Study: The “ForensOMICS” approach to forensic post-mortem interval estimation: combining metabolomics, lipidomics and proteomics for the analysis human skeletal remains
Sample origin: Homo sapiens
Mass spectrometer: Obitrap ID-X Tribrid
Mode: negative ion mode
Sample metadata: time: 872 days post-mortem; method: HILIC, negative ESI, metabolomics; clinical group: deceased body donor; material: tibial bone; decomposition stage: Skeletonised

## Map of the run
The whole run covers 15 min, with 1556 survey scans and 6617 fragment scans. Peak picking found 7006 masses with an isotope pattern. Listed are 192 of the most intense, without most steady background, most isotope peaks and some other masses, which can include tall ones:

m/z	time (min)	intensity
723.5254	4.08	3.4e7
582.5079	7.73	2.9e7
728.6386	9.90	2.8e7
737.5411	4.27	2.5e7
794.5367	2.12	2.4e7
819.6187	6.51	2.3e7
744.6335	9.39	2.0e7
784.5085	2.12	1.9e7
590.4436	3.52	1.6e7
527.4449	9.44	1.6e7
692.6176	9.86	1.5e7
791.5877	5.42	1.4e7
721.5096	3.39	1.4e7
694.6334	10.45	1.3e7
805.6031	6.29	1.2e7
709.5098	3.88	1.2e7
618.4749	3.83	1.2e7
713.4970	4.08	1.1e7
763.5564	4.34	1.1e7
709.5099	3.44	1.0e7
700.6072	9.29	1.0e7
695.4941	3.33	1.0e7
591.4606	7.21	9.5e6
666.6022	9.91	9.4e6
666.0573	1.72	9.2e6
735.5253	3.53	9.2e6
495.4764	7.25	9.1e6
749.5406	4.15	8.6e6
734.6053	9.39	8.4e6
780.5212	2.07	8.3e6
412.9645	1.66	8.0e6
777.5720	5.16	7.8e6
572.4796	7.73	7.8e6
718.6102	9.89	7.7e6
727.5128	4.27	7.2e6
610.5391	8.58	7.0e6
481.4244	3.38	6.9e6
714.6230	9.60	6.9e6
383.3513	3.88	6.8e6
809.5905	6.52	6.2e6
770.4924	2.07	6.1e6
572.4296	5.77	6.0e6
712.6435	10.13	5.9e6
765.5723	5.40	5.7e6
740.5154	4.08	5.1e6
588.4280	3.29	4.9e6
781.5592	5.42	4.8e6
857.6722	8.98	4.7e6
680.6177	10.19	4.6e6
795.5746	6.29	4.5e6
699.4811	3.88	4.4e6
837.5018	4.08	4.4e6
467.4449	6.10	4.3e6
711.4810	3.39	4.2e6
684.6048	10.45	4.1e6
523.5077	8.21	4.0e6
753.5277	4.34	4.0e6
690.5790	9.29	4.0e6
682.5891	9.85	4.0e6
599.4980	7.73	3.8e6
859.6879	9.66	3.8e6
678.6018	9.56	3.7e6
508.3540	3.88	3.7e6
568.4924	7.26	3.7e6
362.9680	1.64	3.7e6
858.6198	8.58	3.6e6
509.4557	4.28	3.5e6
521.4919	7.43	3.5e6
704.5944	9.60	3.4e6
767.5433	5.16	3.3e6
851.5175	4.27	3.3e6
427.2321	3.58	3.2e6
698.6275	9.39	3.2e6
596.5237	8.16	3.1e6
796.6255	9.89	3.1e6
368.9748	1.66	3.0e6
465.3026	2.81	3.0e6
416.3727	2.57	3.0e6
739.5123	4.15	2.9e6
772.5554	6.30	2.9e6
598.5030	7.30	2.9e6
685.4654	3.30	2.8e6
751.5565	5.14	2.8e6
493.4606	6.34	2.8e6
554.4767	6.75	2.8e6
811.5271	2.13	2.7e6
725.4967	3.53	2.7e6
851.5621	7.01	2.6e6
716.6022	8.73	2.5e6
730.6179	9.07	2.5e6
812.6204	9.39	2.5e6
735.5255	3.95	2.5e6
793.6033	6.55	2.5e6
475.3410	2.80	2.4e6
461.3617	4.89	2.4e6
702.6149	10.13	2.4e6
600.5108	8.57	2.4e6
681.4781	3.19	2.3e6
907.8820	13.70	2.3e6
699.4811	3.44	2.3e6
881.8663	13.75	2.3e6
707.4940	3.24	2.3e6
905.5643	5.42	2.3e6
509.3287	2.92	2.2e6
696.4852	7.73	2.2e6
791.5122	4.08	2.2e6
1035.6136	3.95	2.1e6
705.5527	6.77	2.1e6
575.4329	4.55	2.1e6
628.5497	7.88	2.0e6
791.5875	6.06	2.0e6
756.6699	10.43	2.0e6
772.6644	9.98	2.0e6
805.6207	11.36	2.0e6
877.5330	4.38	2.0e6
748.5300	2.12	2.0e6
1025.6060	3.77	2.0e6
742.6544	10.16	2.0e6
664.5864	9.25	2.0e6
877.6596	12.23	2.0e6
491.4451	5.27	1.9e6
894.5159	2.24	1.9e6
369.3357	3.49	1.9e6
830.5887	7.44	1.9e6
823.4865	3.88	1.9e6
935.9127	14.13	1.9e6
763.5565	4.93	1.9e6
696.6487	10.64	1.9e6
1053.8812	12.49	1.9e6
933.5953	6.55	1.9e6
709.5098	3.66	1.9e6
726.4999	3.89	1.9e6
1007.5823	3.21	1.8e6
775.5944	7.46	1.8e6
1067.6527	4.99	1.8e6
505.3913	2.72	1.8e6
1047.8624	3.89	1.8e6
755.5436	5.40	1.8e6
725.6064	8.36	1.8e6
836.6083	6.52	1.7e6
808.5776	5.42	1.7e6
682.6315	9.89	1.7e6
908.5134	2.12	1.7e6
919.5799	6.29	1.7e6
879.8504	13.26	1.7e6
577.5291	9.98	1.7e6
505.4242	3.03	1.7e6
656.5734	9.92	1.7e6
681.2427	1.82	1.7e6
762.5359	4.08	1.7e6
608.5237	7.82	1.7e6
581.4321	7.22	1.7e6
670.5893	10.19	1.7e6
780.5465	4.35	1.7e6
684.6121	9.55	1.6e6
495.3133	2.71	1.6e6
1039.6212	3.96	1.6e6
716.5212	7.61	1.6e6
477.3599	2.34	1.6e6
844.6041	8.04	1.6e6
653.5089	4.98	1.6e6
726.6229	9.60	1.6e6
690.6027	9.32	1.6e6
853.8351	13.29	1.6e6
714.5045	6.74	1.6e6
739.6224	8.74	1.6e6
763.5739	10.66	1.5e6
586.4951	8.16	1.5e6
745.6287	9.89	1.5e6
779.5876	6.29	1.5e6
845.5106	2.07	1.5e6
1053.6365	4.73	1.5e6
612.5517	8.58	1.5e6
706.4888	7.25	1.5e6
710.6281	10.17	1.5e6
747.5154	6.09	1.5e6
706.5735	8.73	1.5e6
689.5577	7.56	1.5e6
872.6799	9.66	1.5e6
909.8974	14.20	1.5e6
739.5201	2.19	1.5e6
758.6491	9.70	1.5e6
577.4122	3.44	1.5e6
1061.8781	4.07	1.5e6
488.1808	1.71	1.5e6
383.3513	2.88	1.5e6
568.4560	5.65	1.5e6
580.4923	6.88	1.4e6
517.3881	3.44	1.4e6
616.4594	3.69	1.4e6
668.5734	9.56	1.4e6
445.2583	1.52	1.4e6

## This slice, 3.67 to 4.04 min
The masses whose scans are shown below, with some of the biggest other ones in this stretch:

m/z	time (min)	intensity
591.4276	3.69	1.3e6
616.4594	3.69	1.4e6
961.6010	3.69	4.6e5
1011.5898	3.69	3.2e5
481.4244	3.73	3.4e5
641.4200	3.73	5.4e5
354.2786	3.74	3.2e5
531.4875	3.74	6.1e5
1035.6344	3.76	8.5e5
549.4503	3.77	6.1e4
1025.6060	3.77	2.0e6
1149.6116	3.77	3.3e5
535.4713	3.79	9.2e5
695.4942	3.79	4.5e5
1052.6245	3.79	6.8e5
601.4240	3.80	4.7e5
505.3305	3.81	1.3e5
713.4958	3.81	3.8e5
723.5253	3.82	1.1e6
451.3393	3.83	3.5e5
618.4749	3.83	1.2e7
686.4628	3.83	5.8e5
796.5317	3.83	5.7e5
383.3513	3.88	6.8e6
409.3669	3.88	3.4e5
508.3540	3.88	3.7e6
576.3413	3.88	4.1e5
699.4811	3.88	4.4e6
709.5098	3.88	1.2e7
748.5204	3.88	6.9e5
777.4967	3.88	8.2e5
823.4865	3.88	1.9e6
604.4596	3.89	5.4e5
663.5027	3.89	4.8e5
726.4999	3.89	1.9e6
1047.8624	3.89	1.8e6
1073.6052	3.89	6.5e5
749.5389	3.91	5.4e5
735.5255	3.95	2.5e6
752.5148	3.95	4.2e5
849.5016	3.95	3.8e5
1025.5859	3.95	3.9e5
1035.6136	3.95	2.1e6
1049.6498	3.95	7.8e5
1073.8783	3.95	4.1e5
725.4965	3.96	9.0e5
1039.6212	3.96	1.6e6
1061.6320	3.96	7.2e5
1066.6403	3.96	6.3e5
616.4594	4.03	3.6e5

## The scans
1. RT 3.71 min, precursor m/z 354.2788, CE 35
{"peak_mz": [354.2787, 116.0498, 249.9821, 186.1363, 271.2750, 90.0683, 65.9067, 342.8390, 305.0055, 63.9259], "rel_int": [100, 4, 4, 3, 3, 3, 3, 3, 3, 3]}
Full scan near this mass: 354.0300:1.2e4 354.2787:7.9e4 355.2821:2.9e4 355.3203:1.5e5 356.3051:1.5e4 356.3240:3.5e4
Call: The ion is C24H36NO-. This scan alone may not settle the call.

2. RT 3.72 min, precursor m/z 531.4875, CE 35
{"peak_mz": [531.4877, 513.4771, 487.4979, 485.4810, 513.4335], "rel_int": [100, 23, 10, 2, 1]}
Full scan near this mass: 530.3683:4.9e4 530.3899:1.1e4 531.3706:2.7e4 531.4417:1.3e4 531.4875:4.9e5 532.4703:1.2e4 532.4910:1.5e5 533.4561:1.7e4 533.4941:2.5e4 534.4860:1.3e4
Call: Ion formula probably C34H63N2O2-.
Assigned peaks:
  485.4810: C33H61N2-
  487.4979: C33H63N2-
  513.4771: C34H61N2O-
  531.4877: precursor

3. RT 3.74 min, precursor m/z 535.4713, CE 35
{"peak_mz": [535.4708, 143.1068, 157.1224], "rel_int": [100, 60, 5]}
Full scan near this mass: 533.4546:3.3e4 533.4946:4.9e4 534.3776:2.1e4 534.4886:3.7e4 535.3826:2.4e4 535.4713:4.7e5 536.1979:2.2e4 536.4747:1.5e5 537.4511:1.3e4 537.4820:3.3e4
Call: Likely 9-octanoyloxyhexacos-15-enoic acid, CCCCCCCCCCC=CCCCCCC(CCCCCCCC(=O)O)OC(=O)CCCCCCC or a close isomer (C34H64O4, [M-H]-). Likely class: Fatty Acyls.
Assigned peaks:
  143.1068: C8H15O2-
  157.1224: C9H17O2-
  535.4708: precursor

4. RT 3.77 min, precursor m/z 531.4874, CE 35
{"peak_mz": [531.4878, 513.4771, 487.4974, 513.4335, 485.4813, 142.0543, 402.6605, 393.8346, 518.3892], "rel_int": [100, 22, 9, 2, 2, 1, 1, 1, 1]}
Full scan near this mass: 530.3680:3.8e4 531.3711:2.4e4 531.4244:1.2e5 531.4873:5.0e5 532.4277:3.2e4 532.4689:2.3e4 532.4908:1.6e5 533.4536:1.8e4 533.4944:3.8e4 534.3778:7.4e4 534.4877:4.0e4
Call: Ion formula probably C34H63N2O2-.
Assigned peaks:
  485.4813: C33H61N2-
  487.4974: C33H63N2-
  513.4771: C34H61N2O-
  531.4878: precursor

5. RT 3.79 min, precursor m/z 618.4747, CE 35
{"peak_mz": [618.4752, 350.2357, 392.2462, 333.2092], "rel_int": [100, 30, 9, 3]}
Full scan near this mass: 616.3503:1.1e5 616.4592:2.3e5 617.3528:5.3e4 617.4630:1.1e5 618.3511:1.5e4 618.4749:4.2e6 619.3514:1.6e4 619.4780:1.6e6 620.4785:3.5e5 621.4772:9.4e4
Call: The ion is C34H68NO6S-. Likely class: Fatty Acyls.
Assigned peaks:
  333.2092: C17H33O4S-
  350.2357: C17H36NO4S-
  392.2462: C19H38NO5S-
  618.4752: precursor

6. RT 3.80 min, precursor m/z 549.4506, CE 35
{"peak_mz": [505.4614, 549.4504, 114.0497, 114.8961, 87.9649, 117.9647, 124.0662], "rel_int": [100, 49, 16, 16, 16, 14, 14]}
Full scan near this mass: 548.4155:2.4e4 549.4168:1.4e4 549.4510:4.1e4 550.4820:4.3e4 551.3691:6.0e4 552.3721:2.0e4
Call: Ion formula probably C34H61O5-. This scan alone may not settle the call.
Assigned peaks:
  505.4614: C33H61O3-
  549.4504: precursor

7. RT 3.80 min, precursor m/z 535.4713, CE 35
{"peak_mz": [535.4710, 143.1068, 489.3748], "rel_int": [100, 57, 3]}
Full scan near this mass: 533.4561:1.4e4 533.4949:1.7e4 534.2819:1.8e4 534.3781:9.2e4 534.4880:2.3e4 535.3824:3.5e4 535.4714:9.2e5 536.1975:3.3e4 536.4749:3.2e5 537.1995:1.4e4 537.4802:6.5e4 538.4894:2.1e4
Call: Likely 9-octanoyloxyhexacos-15-enoic acid, CCCCCCCCCCC=CCCCCCC(CCCCCCCC(=O)O)OC(=O)CCCCCCC or a close isomer (C34H64O4, [M-H]-). Likely class: Fatty Acyls.
Assigned peaks:
  143.1068: C8H15O2-
  535.4710: precursor

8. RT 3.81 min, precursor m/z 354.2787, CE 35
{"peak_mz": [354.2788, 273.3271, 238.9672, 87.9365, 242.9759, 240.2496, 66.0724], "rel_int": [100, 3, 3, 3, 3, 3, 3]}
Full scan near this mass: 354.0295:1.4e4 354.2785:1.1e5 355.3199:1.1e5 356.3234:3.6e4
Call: The ion is C24H36NO-. This scan alone may not settle the call.

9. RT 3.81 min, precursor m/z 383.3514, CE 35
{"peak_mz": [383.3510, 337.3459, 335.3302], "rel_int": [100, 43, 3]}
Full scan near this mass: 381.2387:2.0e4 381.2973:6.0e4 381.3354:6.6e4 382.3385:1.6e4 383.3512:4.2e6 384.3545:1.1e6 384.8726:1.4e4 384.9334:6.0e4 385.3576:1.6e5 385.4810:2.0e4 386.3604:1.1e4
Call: The ion is C24H47O3-.
Assigned peaks:
  335.3302: C23H43O-
  337.3459: C23H45O-
  383.3510: precursor

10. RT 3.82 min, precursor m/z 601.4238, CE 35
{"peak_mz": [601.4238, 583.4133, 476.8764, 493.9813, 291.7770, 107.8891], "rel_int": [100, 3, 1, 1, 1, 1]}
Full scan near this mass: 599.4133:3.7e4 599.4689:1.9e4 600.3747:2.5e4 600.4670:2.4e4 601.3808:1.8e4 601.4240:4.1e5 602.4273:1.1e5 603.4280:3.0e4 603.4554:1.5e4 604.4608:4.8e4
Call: Neutral losses: H2O to 583.4133. Candidate ion formulas, none certain: C40H57O4-, score 0.79. The first would be C40H58O4 as [M-H]-.

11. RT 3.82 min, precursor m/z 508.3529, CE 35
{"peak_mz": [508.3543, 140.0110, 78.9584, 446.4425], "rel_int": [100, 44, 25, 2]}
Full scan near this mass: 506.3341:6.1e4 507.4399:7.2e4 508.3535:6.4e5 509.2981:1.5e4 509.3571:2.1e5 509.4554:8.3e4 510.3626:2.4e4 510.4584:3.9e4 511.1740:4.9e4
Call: Best formula C29H52NO4P as [M-H]-; not identified further.
Assigned peaks:
  78.9584: O3P-
  140.0110: C2H7NO4P-
  508.3543: precursor

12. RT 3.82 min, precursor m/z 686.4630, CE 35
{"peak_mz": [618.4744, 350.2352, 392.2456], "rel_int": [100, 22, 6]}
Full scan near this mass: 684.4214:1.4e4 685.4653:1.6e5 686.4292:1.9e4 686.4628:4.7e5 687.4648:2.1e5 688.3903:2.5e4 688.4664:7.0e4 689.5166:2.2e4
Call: Ion C35H69NNaO8S-, likely [M-H+HCOONa]- of C34H69NO6S; structure open. Likely class: Fatty Acyls. This ion alone may not settle the call.
Assigned peaks:
  350.2352: C17H36NO4S-
  392.2456: C19H38NO5S-
  618.4744: C34H68NO6S-

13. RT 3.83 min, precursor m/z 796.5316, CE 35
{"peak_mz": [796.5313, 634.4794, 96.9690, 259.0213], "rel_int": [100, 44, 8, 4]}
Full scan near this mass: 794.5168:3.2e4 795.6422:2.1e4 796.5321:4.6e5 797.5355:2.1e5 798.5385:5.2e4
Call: Ion C40H79NO12P-, likely [M-H]- of C40H80NO12P; structure open.
Assigned peaks:
  96.9690: H2O4P-
  259.0213: C6H12O9P-
  634.4794: C34H69NO7P-
  796.5313: precursor

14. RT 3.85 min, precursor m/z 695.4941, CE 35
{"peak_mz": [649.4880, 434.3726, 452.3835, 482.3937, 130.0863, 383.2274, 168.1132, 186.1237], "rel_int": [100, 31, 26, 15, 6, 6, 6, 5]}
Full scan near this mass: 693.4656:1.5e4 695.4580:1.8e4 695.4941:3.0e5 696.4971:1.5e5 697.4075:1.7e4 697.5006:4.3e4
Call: Ion formula probably C37H67N4O8-.
Assigned peaks:
  130.0863: C6H12NO2-
  168.1132: C8H14N3O-
  186.1237: C8H16N3O2-
  383.2274: C18H31N4O5-
  434.3726: C26H48N3O2-
  452.3835: C26H50N3O3-
  482.3937: C27H52N3O4-
  649.4880: C36H65N4O6-

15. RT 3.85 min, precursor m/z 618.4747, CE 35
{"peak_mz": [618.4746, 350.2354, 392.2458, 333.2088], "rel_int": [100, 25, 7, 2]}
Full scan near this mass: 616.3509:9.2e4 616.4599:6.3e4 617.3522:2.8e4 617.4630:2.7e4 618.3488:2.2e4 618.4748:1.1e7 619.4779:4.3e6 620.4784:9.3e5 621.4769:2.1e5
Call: Appears at about the same time as scan 12, and together they fit one molecule, C34H69NO6S, as [M-H+HCOONa]- there and [M-H]- here. That would make the ion C34H68NO6S-.
Assigned peaks:
  333.2088: C17H33O4S-
  350.2354: C17H36NO4S-
  392.2458: C19H38NO5S-
  618.4746: precursor

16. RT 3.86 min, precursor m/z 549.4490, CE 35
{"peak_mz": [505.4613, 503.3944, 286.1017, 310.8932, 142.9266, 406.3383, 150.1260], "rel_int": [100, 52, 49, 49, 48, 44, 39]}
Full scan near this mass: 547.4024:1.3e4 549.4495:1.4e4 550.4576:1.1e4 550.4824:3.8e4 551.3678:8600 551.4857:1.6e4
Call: The ion is C34H61O5-. This scan alone may not settle the call. Much of the strong signal is not assigned to this ion.

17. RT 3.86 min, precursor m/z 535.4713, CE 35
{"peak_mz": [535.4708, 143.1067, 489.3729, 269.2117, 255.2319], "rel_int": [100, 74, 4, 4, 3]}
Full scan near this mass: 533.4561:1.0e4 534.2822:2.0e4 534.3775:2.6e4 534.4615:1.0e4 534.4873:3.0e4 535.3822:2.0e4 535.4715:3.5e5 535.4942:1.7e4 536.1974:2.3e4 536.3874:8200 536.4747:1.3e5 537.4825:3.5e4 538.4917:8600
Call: Ion C34H63O4-, likely [M-H]- of C34H64O4; structure open.
Possible structures for C34H64O4 [M-H]- (probability):
  9-octanoyloxyhexacos-15-enoic acid, CCCCCCCCCCC=CCCCCCC(CCCCCCCC(=O)O)OC(=O)CCCCCCC 46%
  18-hexadecanoyloxyoctadec-9-enoic acid, CCCCCCCCCCCCCCCC(=O)OCCCCCCCCC=CCCCCCCCC(=O)O 3%
  other 51%
Assigned peaks:
  143.1067: C8H15O2-
  255.2319: C16H31O2-
  269.2117: C16H29O3-
  535.4708: precursor

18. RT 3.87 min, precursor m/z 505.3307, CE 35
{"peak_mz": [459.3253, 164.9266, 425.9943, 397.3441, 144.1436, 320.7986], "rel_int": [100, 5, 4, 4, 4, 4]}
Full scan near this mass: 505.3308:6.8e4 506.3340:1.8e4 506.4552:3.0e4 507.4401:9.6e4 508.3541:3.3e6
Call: Ion formula probably C33H45O4-. This scan alone may not settle the call.
Assigned peaks:
  459.3253: C32H43O2-

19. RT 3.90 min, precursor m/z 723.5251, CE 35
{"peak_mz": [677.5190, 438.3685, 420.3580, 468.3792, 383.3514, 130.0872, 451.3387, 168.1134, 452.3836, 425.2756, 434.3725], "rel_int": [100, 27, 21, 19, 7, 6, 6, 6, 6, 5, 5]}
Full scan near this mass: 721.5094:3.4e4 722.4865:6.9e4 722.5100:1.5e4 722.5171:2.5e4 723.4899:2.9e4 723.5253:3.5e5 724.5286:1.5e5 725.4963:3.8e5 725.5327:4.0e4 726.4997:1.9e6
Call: Neutral losses: CH2O2 to 677.5190. Candidate ion formulas, none certain: C39H71N4O8-, score 0.68. Assuming C39H71N4O8-: fragment formulas: 677.5190 C38H69N4O6-, 468.3792 C26H50N3O4-, 452.3836 C26H50N3O3-, 438.3685 C25H48N3O3-, 434.3725 C26H48N3O2-, 425.2756 C21H37N4O5-, 420.3580 C25H46N3O2-, 383.3514 C24H47O3-, 168.1134 C8H14N3O-, 130.0872 C6H12NO2-.

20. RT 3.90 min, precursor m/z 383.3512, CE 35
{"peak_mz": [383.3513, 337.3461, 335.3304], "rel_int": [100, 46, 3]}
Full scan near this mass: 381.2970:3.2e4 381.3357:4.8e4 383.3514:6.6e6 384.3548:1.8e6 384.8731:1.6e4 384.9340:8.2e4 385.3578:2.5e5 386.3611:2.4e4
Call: The ion is C24H47O3-.
Assigned peaks:
  335.3304: C23H43O-
  337.3461: C23H45O-
  383.3513: precursor

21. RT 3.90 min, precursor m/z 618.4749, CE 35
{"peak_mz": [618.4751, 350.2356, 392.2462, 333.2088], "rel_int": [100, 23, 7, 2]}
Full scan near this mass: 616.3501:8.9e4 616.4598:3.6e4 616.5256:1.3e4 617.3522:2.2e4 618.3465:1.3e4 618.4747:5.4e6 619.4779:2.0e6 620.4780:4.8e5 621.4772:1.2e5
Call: Appears at about the same time as scan 12, and the two masses fit one molecule, C34H69NO6S, as [M-H+HCOONa]- there and [M-H]- here. That would make the ion C34H68NO6S-.
Assigned peaks:
  333.2088: C17H33O4S-
  350.2356: C17H36NO4S-
  392.2462: C19H38NO5S-
  618.4751: precursor

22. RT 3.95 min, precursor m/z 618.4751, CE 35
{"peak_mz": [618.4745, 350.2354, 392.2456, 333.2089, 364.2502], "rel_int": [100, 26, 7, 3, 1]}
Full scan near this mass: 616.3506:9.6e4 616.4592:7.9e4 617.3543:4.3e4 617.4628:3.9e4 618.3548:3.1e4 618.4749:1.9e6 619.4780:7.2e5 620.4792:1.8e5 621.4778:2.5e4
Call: Appears at about the same time as scan 12, and the two masses fit one molecule, C34H69NO6S, as [M-H+HCOONa]- there and [M-H]- here. The ion is then C34H68NO6S-.
Possible structures for C34H69NO6S [M-H]- (probability):
  Sulfobacin A, CC(C)CCCCCCCCCCCC(O)CC(=O)NC(CS(=O)(=O)O)C(O)CCCCCCCCCCCC(C)C 49%
  other 51%
Assigned peaks:
  333.2089: C17H33O4S-
  350.2354: C17H36NO4S-
  364.2502: C18H38NO4S-
  392.2456: C19H38NO5S-
  618.4745: precursor

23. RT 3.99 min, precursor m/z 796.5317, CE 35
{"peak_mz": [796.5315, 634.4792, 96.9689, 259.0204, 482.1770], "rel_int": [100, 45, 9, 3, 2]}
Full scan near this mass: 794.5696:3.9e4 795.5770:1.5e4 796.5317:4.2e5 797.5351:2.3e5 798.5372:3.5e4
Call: Ion C40H79NO12P-, likely [M-H]- of C40H80NO12P; structure open. Likely class: Sphingolipids.
Assigned peaks:
  96.9689: H2O4P-
  259.0204: C6H12O9P-
  634.4792: C34H69NO7P-
  796.5315: precursor

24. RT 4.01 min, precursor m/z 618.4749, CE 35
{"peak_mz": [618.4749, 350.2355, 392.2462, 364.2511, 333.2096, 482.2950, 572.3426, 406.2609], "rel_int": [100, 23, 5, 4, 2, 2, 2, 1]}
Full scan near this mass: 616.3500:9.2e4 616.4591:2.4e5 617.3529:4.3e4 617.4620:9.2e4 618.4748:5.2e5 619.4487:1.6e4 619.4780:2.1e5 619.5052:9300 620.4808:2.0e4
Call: Elutes with scan 12, and the two masses fit one molecule, C34H69NO6S, as [M-H+HCOONa]- there and [M-H]- here. The ion is then C34H68NO6S-.
Assigned peaks:
  333.2096: C17H33O4S-
  350.2355: C17H36NO4S-
  364.2511: C18H38NO4S-
  392.2462: C19H38NO5S-
  406.2609: C20H40NO5S-
  618.4749: precursor

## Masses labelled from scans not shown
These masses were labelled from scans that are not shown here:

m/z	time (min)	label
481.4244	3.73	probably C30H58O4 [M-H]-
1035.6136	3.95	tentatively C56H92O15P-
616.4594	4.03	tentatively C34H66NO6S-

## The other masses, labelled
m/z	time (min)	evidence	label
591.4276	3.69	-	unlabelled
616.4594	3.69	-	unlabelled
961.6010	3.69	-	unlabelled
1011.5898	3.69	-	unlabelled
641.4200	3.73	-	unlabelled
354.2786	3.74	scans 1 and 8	probably C24H36NO-
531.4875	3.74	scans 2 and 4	tentatively C34H63N2O2-
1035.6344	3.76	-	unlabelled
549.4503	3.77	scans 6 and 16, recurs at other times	tentatively C34H61O5- (perhaps background, or a peak's tail)
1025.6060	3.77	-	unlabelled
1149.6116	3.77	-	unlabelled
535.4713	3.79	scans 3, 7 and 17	likely 9-octanoyloxyhexacos-15-enoic acid or an isomer, C34H64O4 [M-H]-
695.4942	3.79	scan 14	tentatively C37H67N4O8-
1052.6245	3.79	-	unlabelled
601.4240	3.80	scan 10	unlabelled
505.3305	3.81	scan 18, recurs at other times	tentatively C33H45O4- (perhaps background, or a peak's tail)
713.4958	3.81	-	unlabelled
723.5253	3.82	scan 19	unlabelled
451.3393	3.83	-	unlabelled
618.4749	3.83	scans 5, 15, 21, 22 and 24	probably C34H69NO6S [M-H]-
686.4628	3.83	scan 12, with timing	probably [M-H+HCOONa]- of the molecule that gives 618.4749 (C34H69NO6S)
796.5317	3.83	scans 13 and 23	probably C40H80NO12P [M-H]-
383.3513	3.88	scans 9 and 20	C24H47O3-
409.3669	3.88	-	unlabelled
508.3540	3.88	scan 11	probably C29H52NO4P [M-H]-
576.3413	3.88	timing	probably [M-H+HCOONa]- of the molecule that gives 508.3540 (C29H52NO4P)
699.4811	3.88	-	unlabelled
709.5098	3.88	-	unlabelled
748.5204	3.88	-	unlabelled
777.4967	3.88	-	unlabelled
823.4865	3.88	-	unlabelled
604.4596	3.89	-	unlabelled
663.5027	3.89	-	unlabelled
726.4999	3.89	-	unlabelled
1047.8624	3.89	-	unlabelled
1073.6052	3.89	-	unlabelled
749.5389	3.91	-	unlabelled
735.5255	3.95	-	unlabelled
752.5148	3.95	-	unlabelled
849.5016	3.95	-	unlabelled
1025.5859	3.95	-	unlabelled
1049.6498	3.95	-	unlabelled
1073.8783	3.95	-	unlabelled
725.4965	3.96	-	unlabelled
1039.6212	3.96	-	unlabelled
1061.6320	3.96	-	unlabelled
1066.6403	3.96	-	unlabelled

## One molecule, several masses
- At 3.83 min, 2 masses probably come from one molecule, C34H69NO6S: 618.4749 [M-H]- and 686.4628 [M-H+HCOONa]-.
- At 3.88 min, 2 masses probably come from one molecule, C29H52NO4P: 508.3540 [M-H]- and 576.3413 [M-H+HCOONa]-.